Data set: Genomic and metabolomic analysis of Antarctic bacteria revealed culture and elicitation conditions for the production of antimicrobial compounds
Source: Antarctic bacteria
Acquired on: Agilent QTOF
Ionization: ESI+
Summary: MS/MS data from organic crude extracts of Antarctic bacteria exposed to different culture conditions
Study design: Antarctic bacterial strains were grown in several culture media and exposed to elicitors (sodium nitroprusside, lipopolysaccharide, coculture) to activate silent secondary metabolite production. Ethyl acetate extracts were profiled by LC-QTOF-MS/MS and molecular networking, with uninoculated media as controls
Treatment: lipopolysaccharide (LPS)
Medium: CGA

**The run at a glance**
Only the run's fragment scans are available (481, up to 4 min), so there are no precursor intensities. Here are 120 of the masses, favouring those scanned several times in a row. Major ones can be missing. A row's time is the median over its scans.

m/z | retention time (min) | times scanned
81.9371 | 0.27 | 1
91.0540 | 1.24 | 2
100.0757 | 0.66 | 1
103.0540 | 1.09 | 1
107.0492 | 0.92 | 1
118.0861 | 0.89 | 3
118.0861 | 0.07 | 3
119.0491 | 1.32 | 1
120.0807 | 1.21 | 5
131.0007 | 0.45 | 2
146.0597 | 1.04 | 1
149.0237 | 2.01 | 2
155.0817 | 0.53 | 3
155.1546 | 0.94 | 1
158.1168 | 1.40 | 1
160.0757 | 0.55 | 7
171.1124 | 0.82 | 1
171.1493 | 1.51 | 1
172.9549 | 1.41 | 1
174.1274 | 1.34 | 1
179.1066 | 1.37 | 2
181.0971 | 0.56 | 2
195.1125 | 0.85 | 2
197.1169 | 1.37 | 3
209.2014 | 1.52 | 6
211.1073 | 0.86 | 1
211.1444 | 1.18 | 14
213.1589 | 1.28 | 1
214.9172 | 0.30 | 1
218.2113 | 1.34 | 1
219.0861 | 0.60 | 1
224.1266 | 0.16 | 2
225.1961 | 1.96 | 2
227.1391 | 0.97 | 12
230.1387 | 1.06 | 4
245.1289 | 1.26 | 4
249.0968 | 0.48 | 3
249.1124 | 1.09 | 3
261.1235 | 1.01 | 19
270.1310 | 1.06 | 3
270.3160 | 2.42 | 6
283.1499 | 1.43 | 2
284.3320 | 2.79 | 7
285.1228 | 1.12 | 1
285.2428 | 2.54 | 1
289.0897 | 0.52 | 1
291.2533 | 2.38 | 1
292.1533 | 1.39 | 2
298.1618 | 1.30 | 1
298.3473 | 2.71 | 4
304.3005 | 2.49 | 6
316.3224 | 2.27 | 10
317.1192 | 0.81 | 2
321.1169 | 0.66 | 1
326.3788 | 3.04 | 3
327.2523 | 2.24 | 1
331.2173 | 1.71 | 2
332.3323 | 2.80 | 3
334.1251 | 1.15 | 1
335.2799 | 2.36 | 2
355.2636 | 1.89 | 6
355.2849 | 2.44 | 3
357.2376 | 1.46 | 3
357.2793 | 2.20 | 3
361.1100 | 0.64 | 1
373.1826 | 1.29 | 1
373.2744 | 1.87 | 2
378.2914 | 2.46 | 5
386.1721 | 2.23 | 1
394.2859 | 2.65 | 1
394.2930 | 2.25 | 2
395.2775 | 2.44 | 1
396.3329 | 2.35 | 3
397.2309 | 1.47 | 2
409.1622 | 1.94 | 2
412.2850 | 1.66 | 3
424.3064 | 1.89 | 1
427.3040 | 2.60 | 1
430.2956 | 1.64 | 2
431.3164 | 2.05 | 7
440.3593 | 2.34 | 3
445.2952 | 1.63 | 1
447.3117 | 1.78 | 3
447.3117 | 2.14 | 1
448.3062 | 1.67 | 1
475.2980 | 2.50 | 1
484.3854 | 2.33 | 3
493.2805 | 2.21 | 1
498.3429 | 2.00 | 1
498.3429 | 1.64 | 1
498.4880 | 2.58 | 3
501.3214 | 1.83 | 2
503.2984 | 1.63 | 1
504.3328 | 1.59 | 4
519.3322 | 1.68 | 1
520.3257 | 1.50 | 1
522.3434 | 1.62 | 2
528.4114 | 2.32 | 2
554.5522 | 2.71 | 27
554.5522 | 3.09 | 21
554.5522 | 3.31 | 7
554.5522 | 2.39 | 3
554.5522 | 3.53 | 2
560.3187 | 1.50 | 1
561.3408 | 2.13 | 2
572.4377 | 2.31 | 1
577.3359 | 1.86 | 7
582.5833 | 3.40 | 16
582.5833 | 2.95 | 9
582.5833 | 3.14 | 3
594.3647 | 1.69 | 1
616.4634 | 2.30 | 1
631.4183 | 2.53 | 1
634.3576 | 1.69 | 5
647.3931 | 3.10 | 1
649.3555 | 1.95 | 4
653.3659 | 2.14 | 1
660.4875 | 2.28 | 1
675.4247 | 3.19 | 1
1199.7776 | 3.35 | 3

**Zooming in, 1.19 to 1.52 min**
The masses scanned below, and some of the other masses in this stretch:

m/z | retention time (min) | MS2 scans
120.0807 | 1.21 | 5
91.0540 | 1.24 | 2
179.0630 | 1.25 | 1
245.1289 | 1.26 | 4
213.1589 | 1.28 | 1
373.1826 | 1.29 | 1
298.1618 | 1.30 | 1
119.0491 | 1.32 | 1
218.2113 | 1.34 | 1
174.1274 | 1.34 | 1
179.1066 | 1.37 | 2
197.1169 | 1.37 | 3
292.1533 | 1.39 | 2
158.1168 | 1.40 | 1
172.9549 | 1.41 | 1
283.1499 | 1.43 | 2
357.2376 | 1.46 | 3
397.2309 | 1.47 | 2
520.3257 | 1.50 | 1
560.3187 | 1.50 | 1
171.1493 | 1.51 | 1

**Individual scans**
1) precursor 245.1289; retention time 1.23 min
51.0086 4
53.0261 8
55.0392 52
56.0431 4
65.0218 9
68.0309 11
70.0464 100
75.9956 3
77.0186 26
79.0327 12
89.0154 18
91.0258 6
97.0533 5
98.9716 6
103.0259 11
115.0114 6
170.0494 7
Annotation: Tentative composition C14H17N2O2+. A better scan would help confirm this. Much of the strong signal is not assigned to this ion.

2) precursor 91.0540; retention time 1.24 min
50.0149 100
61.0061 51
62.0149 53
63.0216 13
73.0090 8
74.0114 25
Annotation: Tentative composition C7H7+. (p = 0.83)

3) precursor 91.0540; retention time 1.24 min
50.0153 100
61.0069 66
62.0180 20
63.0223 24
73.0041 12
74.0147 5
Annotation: Tentative composition C7H7+. (p = 0.83)

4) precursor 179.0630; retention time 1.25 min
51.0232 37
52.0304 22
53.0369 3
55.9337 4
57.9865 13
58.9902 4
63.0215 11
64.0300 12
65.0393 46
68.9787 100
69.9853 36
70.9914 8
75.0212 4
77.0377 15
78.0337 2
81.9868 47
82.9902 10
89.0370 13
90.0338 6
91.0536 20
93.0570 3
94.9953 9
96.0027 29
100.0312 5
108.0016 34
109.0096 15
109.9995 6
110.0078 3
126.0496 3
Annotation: Assigned ions: 109.0096 C6H5S+, 91.0536 C7H7+, 77.0377 C6H5+, 68.9787 C3HS+, 65.0393 C5H5+, 51.0232 C4H3+. Likely formula C9H10N2S ([M+H]+, ion C9H11N2S+). (p = 0.85)

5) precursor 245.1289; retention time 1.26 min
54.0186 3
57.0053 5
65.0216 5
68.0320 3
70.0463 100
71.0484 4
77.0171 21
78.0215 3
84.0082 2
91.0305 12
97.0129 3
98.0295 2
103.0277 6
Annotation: Tentative composition C14H17N2O2+. A better scan would help confirm this. Much of the strong signal is not assigned to this ion.

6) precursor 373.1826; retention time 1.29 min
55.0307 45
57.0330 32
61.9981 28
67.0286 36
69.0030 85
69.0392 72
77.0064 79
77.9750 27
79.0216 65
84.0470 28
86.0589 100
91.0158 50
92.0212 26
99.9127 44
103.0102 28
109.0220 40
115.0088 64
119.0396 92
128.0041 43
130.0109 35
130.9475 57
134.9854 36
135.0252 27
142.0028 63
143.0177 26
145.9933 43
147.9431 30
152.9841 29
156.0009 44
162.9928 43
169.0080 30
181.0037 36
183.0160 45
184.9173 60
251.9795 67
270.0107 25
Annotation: Small ions: 86.0589 C4H8NO+, 67.0286 C3H3N2+, 57.0330 C3H5O+. No formula scored well. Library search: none.

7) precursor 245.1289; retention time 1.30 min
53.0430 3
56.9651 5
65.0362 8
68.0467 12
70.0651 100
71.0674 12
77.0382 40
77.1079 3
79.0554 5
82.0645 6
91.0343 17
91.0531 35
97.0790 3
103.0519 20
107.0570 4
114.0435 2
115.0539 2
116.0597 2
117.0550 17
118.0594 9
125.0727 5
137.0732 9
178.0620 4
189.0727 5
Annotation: Likely formula C14H16N2O2 ([M+H]+, ion C14H17N2O2+). A better scan would help confirm this. (p = 0.86)

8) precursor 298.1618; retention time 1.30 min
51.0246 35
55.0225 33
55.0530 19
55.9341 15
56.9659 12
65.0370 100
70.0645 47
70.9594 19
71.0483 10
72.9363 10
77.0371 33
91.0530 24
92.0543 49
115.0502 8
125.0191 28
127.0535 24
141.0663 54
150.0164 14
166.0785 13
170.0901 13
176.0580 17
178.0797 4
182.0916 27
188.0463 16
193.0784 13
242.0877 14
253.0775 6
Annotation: Small ions: 70.0645 C4H8N+, 55.0530 C4H7+. Often a marker: 70.0645 (proline immonium); isomers are possible. No formula scored well. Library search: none.

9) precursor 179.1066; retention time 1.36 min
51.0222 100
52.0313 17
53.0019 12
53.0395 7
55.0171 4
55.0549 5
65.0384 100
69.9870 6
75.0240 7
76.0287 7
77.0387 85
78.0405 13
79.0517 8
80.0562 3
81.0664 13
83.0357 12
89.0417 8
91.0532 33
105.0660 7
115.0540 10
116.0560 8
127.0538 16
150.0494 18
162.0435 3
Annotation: Peaks explained: 91.0532 C7H7+, 77.0387 C6H5+, 65.0384 C5H5+, 51.0222 C4H3+. The ion is C11H15O2+. (p = 0.99)

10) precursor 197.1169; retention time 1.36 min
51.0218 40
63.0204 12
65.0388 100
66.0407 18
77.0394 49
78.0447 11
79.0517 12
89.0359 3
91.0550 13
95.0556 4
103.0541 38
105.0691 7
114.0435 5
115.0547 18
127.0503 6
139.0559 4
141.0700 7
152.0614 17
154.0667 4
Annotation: Fragments: 103.0541 C8H7+, 77.0394 C6H5+, 65.0388 C5H5+, 51.0218 C4H3+. Likely formula C11H16O3 ([M+H]+, ion C11H17O3+). (p = 0.82)

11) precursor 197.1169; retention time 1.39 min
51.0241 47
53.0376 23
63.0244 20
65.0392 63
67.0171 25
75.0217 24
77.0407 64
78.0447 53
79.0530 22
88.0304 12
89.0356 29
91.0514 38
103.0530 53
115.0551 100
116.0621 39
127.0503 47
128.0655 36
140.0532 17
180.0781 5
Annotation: Assigned product ions: 115.0551 C9H7+, 103.0530 C8H7+, 65.0392 C5H5+. Tentative composition C11H17O3+. (p = 0.81)

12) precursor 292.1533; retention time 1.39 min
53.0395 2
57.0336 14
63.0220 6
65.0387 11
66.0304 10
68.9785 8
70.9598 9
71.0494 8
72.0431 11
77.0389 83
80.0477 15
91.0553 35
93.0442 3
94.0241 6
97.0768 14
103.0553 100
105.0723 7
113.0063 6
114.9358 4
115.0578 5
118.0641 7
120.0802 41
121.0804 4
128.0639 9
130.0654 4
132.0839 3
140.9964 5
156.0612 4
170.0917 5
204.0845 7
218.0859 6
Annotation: Peaks explained: 120.0802 C8H10N+, 103.0553 C8H7+, 91.0553 C7H7+, 80.0477 C5H6N+, 77.0389 C6H5+, 57.0336 C3H5O+. Likely formula C16H21NO4 ([M+H]+, ion C16H22NO4+). (p = 0.78)

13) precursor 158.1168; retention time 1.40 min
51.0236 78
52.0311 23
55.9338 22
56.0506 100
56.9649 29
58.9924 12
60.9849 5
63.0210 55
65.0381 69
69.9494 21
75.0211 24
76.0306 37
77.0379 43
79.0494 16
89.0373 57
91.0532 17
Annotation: Fragments: 91.0532 C7H7+, 77.0379 C6H5+, 65.0381 C5H5+, 56.0506 C3H6N+, 51.0236 C4H3+. Likely formula C8H15NO2 ([M+H]+, ion C8H16NO2+). (p = 0.91)

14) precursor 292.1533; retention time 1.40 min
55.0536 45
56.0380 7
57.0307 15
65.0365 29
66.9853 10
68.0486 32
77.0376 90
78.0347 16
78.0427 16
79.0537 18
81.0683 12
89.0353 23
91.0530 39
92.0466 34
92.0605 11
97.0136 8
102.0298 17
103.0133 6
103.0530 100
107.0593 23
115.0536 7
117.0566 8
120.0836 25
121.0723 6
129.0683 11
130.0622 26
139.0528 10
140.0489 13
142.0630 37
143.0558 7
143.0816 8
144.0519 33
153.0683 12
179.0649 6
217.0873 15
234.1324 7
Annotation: Tentative composition C16H22NO4+. (p = 0.60).
Chance of each structure for C16H21NO4 [M+H]+:
- Convolvine, COc1ccc(C(=O)OC2CC3CCC(C2)N3)cc1OC (0.20)
- not listed (0.80)

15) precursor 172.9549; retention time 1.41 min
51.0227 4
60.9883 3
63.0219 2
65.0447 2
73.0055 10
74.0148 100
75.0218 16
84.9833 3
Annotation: Level 4: C7H3Cl2O+.

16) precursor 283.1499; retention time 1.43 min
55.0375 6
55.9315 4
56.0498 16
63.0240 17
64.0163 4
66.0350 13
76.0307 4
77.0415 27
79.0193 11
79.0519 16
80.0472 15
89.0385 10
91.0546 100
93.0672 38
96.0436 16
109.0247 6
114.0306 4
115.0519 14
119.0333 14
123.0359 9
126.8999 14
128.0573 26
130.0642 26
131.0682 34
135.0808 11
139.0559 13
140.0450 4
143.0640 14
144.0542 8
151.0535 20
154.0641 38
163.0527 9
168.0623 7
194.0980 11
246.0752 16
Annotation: Small ions: 91.0546 C7H7+, 89.0385 C7H5+, 66.0350 C4H4N+, 56.0498 C3H6N+. Often a marker: 91.0546 (benzyl or tropylium); isomers are possible. No formula scored well. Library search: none.

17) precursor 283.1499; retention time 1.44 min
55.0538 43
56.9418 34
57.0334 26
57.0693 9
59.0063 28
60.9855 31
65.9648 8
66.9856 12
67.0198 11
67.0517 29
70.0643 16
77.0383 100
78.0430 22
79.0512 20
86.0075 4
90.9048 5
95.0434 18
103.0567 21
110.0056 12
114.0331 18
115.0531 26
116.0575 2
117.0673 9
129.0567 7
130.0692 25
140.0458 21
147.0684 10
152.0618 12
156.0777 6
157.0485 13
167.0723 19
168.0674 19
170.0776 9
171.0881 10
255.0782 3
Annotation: Small ions: 70.0643 C4H8N+, 57.0693 C4H9+, 57.0334 C3H5O+, 55.0538 C4H7+. Often a marker: 70.0643 (proline immonium); isomers are possible. No formula scored well. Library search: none.

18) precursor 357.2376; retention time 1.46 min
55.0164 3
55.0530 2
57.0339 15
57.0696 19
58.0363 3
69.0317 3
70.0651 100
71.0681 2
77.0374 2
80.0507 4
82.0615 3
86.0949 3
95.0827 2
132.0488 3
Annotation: Small ions: 70.0651 C4H8N+, 57.0696 C4H9+, 57.0339 C3H5O+. Often a marker: 70.0651 (proline immonium); isomers are possible. Ranked ion formulas (unconfirmed): C18H33N2O5+, score 0.34. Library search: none.

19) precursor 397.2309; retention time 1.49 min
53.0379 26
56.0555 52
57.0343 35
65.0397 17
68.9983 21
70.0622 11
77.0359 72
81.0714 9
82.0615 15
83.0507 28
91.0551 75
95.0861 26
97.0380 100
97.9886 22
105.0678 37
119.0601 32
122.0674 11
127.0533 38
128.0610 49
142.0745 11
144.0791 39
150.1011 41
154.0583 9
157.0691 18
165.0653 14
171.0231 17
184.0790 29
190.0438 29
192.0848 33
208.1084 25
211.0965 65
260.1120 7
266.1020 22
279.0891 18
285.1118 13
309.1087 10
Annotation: Small ions: 95.0861 C7H11+, 65.0397 C5H5+, 57.0343 C3H5O+. No formula scored well. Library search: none.

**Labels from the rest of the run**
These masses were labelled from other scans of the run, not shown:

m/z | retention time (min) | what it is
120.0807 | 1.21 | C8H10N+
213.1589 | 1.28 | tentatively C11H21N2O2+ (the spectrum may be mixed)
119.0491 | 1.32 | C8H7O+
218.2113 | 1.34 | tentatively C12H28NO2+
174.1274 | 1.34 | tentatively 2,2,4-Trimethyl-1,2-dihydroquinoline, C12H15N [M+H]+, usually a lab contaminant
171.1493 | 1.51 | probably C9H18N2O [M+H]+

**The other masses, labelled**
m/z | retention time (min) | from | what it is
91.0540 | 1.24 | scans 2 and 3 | tentatively C7H7+
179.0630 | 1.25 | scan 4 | probably C9H10N2S [M+H]+
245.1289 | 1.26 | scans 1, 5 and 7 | probably C14H16N2O2 [M+H]+
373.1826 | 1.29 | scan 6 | not assigned
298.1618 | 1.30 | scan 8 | not assigned
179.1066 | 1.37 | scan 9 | C11H15O2+
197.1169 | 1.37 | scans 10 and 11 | probably C11H16O3 [M+H]+
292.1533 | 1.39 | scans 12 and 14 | probably C16H21NO4 [M+H]+
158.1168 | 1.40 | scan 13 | probably C8H15NO2 [M+H]+
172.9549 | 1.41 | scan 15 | C7H3Cl2O+
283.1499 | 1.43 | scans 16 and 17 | not assigned
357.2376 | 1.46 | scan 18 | not assigned
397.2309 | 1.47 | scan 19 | not assigned
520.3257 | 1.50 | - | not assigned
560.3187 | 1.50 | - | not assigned